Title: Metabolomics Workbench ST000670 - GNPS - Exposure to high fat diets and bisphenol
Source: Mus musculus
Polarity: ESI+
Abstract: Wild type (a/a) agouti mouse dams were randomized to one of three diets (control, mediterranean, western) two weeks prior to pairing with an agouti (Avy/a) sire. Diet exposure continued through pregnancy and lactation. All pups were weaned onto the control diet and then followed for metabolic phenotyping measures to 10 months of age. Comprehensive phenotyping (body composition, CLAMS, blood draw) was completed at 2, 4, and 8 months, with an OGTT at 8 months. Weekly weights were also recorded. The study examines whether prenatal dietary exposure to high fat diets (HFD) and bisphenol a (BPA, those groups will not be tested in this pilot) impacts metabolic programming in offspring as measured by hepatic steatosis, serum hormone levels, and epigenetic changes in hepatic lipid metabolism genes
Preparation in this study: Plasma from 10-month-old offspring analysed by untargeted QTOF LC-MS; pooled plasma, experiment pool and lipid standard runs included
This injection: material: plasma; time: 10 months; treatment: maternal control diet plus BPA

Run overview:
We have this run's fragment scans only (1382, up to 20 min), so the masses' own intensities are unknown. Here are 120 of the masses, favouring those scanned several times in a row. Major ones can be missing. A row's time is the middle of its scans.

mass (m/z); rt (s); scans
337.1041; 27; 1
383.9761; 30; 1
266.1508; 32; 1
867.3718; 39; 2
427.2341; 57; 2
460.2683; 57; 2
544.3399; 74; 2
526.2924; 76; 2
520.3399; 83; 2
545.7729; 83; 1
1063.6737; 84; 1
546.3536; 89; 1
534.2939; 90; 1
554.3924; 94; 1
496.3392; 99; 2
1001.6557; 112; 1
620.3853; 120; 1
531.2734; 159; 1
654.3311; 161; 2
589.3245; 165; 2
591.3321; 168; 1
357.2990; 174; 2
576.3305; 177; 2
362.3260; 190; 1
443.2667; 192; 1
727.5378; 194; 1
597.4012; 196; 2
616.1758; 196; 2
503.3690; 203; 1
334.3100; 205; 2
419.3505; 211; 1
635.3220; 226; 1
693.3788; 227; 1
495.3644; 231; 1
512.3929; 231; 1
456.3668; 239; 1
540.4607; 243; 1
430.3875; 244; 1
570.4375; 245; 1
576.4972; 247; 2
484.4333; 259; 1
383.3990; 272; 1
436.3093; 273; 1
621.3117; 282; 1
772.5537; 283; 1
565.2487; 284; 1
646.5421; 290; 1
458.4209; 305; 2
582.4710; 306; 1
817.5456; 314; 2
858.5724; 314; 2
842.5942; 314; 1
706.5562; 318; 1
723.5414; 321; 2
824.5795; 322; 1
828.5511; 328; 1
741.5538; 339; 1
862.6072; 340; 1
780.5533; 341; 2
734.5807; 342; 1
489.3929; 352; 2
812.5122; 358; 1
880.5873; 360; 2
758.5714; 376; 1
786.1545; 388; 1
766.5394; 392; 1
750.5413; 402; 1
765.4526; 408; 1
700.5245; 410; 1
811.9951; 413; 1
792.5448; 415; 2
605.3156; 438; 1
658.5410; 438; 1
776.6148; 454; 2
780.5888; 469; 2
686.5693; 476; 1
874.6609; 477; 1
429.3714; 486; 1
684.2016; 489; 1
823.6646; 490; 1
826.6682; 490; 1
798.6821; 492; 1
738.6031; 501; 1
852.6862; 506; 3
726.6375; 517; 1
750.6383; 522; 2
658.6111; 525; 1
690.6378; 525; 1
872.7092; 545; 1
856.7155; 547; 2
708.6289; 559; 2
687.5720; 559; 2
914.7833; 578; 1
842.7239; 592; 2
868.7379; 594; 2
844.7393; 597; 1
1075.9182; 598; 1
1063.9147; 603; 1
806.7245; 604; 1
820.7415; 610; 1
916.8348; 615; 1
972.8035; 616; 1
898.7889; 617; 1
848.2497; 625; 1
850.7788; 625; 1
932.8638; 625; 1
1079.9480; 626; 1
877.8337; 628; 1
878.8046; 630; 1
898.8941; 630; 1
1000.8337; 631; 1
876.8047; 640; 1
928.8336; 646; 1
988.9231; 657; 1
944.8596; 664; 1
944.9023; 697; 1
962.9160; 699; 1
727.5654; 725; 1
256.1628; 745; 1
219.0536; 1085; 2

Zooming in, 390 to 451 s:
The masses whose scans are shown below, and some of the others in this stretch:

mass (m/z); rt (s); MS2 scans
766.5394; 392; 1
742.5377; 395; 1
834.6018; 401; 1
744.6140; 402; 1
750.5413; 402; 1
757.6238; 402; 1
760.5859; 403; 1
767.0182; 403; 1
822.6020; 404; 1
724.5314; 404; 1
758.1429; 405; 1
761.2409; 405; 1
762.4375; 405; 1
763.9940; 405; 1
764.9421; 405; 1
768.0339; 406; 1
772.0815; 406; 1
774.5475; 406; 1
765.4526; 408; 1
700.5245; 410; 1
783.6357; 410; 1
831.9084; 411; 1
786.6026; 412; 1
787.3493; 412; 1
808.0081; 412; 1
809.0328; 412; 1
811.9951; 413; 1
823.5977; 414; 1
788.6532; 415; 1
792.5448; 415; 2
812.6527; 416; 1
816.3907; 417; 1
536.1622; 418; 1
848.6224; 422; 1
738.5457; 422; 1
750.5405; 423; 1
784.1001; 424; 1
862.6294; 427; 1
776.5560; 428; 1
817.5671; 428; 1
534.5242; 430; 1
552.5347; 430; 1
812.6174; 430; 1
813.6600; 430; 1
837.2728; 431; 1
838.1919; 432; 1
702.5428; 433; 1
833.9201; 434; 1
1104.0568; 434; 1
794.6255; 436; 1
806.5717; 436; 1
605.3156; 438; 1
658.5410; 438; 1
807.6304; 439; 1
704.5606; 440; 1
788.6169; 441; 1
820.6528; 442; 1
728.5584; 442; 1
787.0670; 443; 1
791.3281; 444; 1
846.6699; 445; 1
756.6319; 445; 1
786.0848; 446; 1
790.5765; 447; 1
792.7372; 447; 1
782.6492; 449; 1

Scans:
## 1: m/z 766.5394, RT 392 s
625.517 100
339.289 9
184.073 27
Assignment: Ion formula C43H77NO8P+; adduct and structure open. Likely class: Glycerophospholipids.
Annotated peaks: 625.517 C41H69O4+; 339.289 C21H39O3+; 184.073 C5H15NO4P+

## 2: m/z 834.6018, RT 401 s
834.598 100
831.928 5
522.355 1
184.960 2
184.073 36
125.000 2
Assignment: phosphatidylcholine; PC 40:6; C48H84NO8P; [M+H]+. Sum composition; the individual chains are not resolved.
Annotated peaks: 834.598 C48H85NO8P+ (precursor); 184.073 C5H15NO4P+; 125.000 C2H6O4P+

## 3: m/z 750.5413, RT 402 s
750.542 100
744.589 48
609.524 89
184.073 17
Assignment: Best ion formula, uncertain: C43H77NO7P+. Likely class: Glycerophospholipids.
Annotated peaks: 750.542 C43H77NO7P+ (precursor); 609.524 C41H69O3+; 184.073 C5H15NO4P+

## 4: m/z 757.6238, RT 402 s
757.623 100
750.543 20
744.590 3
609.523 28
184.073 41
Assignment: [M+H]+ of SM 38:2;O2, C43H85N2O6P (rule-based lipid annotation).
Annotated peaks: 757.623 C43H86N2O6P+ (precursor); 184.073 C5H15NO4P+

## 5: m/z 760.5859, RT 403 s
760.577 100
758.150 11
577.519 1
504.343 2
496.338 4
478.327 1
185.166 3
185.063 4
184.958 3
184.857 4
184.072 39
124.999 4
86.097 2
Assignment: Lipid: PC 34:1 (C42H82NO8P, [M+H]+). Sum composition; the individual chains are not resolved.
Annotated peaks: 760.577 C42H83NO8P+ (precursor); 504.343 C26H51NO6P+; 496.338 C24H51NO7P+; 184.072 C5H15NO4P+; 124.999 C2H6O4P+; 86.097 C5H12N+

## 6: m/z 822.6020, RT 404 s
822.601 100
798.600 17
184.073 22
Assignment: Likely formula C47H84NO8P ([M+H]+, ion C47H85NO8P+).
Annotated peaks: 822.601 C47H85NO8P+ (precursor); 184.073 C5H15NO4P+

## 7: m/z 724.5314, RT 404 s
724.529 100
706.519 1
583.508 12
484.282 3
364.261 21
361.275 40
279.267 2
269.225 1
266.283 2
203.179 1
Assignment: Ion formula C41H75NO7P+; adduct and structure open.
Annotated peaks: 724.529 C41H75NO7P+ (precursor); 583.508 C39H67O3+; 484.282 C25H43NO6P+; 361.275 C23H37O3+; 279.267 C19H35O+

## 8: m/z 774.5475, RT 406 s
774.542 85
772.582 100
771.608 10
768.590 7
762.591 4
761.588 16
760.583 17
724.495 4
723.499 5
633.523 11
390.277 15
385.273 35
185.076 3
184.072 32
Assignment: Best ion formula, uncertain: C45H77NO7P+.

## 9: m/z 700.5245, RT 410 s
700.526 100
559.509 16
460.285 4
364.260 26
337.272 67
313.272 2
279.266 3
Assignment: Tentatively the lipid PE O-34:3 (C39H74NO7P, [M+H]+).
Annotated peaks: 700.526 C39H75NO7P+ (precursor); 559.509 C37H67O3+; 460.285 C23H43NO6P+; 337.272 C21H37O3+

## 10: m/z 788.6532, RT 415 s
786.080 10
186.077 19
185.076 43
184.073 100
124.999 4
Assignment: ether phosphatidylcholine; PC O-37:1; C45H90NO7P; [M+H]+.
Annotated peaks: 184.073 C5H15NO4P+; 124.999 C2H6O4P+

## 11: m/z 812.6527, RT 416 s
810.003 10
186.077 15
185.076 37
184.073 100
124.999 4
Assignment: Formula only (level 4): ion C47H91NO7P+; adduct uncertain.
Annotated peaks: 184.073 C5H15NO4P+

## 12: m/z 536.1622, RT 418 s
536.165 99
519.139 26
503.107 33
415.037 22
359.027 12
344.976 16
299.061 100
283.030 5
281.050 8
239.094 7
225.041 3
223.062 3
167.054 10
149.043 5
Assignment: Reads as siloxane background ion.

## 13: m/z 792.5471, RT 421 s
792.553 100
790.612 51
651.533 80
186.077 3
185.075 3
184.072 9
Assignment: Best ion formula, uncertain: C45H79NO8P+.
Annotated peaks: 792.553 C45H79NO8P+ (precursor); 651.533 C43H71O4+; 184.072 C5H15NO4P+

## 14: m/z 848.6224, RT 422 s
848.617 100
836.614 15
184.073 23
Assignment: Best ion formula, uncertain: C49H87NO8P+.
Annotated peaks: 848.617 C49H87NO8P+ (precursor); 184.073 C5H15NO4P+

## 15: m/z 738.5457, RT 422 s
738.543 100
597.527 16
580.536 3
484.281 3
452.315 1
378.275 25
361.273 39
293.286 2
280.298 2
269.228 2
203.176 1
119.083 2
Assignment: Likely formula C42H76NO7P ([M+H]+, ion C42H77NO7P+). Likely class: Glycerophospholipids.
Annotated peaks: 738.543 C42H77NO7P+ (precursor); 597.527 C40H69O3+; 484.281 C25H43NO6P+; 361.273 C23H37O3+; 280.298 C19H38N+

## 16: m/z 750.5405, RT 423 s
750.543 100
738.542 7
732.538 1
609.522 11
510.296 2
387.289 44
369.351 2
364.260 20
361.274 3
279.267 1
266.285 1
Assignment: Likely formula C43H76NO7P ([M+H]+, ion C43H77NO7P+). Likely class: Glycerophospholipids.
Annotated peaks: 750.543 C43H77NO7P+ (precursor); 609.522 C41H69O3+; 510.296 C27H45NO6P+; 387.289 C25H39O3+; 369.351 C27H45+; 361.274 C23H37O3+

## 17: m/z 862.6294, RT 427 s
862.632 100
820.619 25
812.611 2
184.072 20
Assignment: PC 42:6, C50H88NO8P, [M+H]+; phosphatidylcholine by its class-specific fragments.
Annotated peaks: 862.632 C50H89NO8P+ (precursor); 820.619 C48H87NO7P+ (C2H2O lost); 812.611 C46H87NO8P+ (C4H2 lost); 184.072 C5H15NO4P+

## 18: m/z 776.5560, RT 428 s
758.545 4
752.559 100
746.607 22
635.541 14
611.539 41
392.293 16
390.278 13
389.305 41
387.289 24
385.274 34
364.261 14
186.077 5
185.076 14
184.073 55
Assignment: Ion formula C45H79NO7P+; adduct and structure open.
Annotated peaks: 635.541 C43H71O3+; 611.539 C41H71O3+; 389.305 C25H41O3+; 387.289 C25H39O3+; 184.073 C5H15NO4P+

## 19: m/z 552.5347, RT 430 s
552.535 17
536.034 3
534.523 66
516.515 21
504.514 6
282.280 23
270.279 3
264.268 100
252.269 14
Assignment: [M+H]+ of Cer 18:1;O2/17:0, C35H69NO3 (rule-based lipid annotation). Double-bond positions are not determined.
Annotated peaks: 552.535 C35H70NO3+ (precursor); 534.523 C35H68NO2+ (H2O lost); 516.515 C35H66NO+ (2 H2O lost); 504.514 C34H66NO+ (CH4O2 lost); 282.280 C18H36NO+; 264.268 C18H34N+; 252.269 C17H34N+

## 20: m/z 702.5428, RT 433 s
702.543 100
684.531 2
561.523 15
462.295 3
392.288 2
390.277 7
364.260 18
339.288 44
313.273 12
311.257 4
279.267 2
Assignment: Likely formula C39H76NO7P ([M+H]+, ion C39H77NO7P+). Likely class: Glycerophospholipids.
Annotated peaks: 702.543 C39H77NO7P+ (precursor); 684.531 C39H75NO6P+ (H2O lost); 561.523 C37H69O3+; 462.295 C23H45NO6P+; 390.277 C20H41NO4P+; 339.288 C21H39O3+; 313.273 C19H37O3+; 311.257 C19H35O3+

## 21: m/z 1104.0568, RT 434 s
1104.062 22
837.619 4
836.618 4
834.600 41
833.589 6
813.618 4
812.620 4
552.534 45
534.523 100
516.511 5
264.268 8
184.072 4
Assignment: Appears at about the same time as scan 19, and together they fit one molecule, C35H69NO3, as [M+H]+ there and [2M+H]+ here. The ion is then C70H139N2O6+.

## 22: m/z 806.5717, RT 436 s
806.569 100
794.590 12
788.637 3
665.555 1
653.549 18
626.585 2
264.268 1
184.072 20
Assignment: Best ion formula, uncertain: C46H81NO8P+.
Annotated peaks: 806.569 C46H81NO8P+ (precursor); 665.555 C44H73O4+; 626.585 C42H76NO2+; 184.072 C5H15NO4P+

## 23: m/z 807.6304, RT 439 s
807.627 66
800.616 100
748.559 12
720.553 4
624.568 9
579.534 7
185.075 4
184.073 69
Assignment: Best ion formula, uncertain: C45H89N2NaO6P+. A better scan would help confirm this.

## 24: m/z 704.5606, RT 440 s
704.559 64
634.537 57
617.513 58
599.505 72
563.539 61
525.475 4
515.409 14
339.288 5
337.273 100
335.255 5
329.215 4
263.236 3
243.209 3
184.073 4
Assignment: Precursor loses C2H8NO4P to 563.539. Formula candidates: C39H79NO7P+ 0.73. The first would be C39H78NO7P as [M+H]+. If C39H79NO7P+: assigned product ions: 599.505 C39H67O4+, 563.539 C37H71O3+, 339.288 C21H39O3+, 337.273 C21H37O3+, 335.255 C21H35O3+, 184.073 C5H15NO4P+.

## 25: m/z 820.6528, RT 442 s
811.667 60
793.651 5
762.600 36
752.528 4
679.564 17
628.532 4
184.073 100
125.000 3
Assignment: Best ion formula, uncertain: C44H91N3O8P+. This ion alone may not settle the call.
Annotated peaks: 762.600 C42H85NO8P+ (C2H6N2 lost); 679.564 C38H80O7P+

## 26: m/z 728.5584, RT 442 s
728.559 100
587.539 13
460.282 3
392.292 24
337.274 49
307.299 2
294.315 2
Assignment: Tentatively the lipid PE O-36:3 (C41H78NO7P, [M+H]+).
Annotated peaks: 728.559 C41H79NO7P+ (precursor); 587.539 C39H71O3+; 460.282 C23H43NO6P+; 337.274 C21H37O3+; 307.299 C21H39O+

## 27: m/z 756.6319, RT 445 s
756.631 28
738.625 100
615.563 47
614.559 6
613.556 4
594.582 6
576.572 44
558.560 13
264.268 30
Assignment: Likely formula C44H85NO8 ([M+H]+, ion C44H86NO8+). Likely class: Sphingolipids. A better scan would help confirm this.
Annotated peaks: 756.631 C44H86NO8+ (precursor); 738.625 C44H84NO7+ (H2O lost); 594.582 C38H76NO3+; 576.572 C38H74NO2+; 558.560 C38H72NO+; 264.268 C18H34N+

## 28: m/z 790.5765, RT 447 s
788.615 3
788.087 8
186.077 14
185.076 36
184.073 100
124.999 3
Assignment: ether phosphatidylcholine; PC O-38:7; C46H80NO7P; [M+H]+.
Annotated peaks: 184.073 C5H15NO4P+

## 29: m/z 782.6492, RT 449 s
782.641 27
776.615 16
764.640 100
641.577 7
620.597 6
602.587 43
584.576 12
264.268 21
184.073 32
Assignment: Precursor loses H2O to 764.640, C6H12O6 to 602.587.

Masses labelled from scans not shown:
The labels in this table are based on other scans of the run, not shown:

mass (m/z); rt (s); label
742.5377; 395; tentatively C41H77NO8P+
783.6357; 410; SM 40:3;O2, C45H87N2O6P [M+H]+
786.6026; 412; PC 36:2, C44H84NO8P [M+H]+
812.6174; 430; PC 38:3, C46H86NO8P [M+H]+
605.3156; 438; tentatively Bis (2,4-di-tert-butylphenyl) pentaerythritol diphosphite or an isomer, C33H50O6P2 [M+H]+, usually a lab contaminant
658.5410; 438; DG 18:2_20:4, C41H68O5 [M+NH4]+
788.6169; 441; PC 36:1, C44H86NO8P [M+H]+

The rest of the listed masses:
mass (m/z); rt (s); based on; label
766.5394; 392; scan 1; C43H77NO8P+
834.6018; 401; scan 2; PC 40:6, C48H84NO8P [M+H]+
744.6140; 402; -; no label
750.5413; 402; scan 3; tentatively C43H77NO7P+
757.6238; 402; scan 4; SM 38:2;O2, C43H85N2O6P [M+H]+
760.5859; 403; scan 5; PC 34:1, C42H82NO8P [M+H]+
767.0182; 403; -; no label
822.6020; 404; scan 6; probably C47H84NO8P [M+H]+
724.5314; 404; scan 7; C41H75NO7P+
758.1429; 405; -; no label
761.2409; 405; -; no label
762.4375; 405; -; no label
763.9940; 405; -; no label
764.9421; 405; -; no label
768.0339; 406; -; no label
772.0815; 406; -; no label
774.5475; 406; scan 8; tentatively C45H77NO7P+
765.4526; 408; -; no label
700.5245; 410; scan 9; tentatively PE O-34:3, C39H74NO7P [M+H]+
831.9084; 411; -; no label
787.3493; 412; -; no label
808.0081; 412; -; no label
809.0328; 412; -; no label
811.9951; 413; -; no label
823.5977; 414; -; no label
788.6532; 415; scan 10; PC O-37:1, C45H90NO7P [M+H]+
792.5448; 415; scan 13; tentatively C45H79NO8P+
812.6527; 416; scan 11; C47H91NO7P+
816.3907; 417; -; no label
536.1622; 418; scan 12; probably a siloxane background ion
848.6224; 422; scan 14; tentatively C49H87NO8P+
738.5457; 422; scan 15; probably C42H76NO7P [M+H]+
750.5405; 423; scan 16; probably C43H76NO7P [M+H]+
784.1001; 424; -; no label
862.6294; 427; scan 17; PC 42:6, C50H88NO8P [M+H]+
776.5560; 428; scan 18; C45H79NO7P+
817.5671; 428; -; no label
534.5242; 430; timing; probably [M+H-H2O]+ of the molecule that gives 552.5347 (Cer 18:1;O2/17:0)
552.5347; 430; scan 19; Cer 18:1;O2/17:0, C35H69NO3 [M+H]+
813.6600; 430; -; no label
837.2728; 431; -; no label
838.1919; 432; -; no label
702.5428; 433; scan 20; probably C39H76NO7P [M+H]+
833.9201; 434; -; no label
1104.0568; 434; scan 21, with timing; probably [2M+H]+ of the molecule that gives 552.5347 (Cer 18:1;O2/17:0)
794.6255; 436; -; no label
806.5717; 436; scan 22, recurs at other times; tentatively C46H81NO8P+ (perhaps background, or a peak's tail)
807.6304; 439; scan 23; tentatively C45H89N2NaO6P+
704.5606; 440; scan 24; no label
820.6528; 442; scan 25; tentatively C44H91N3O8P+
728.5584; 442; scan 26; tentatively PE O-36:3, C41H78NO7P [M+H]+
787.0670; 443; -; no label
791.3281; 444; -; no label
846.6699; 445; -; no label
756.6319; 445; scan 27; probably C44H85NO8 [M+H]+
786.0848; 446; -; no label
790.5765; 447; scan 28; PC O-38:7, C46H80NO7P [M+H]+
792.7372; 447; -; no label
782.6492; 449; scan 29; no label

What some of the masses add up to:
- At 430 s, 3 masses probably come from one molecule, Cer 18:1;O2/17:0 (C35H69NO3): 552.5347 [M+H]+, 534.5242 [M+H-H2O]+ and 1104.0568 [2M+H]+.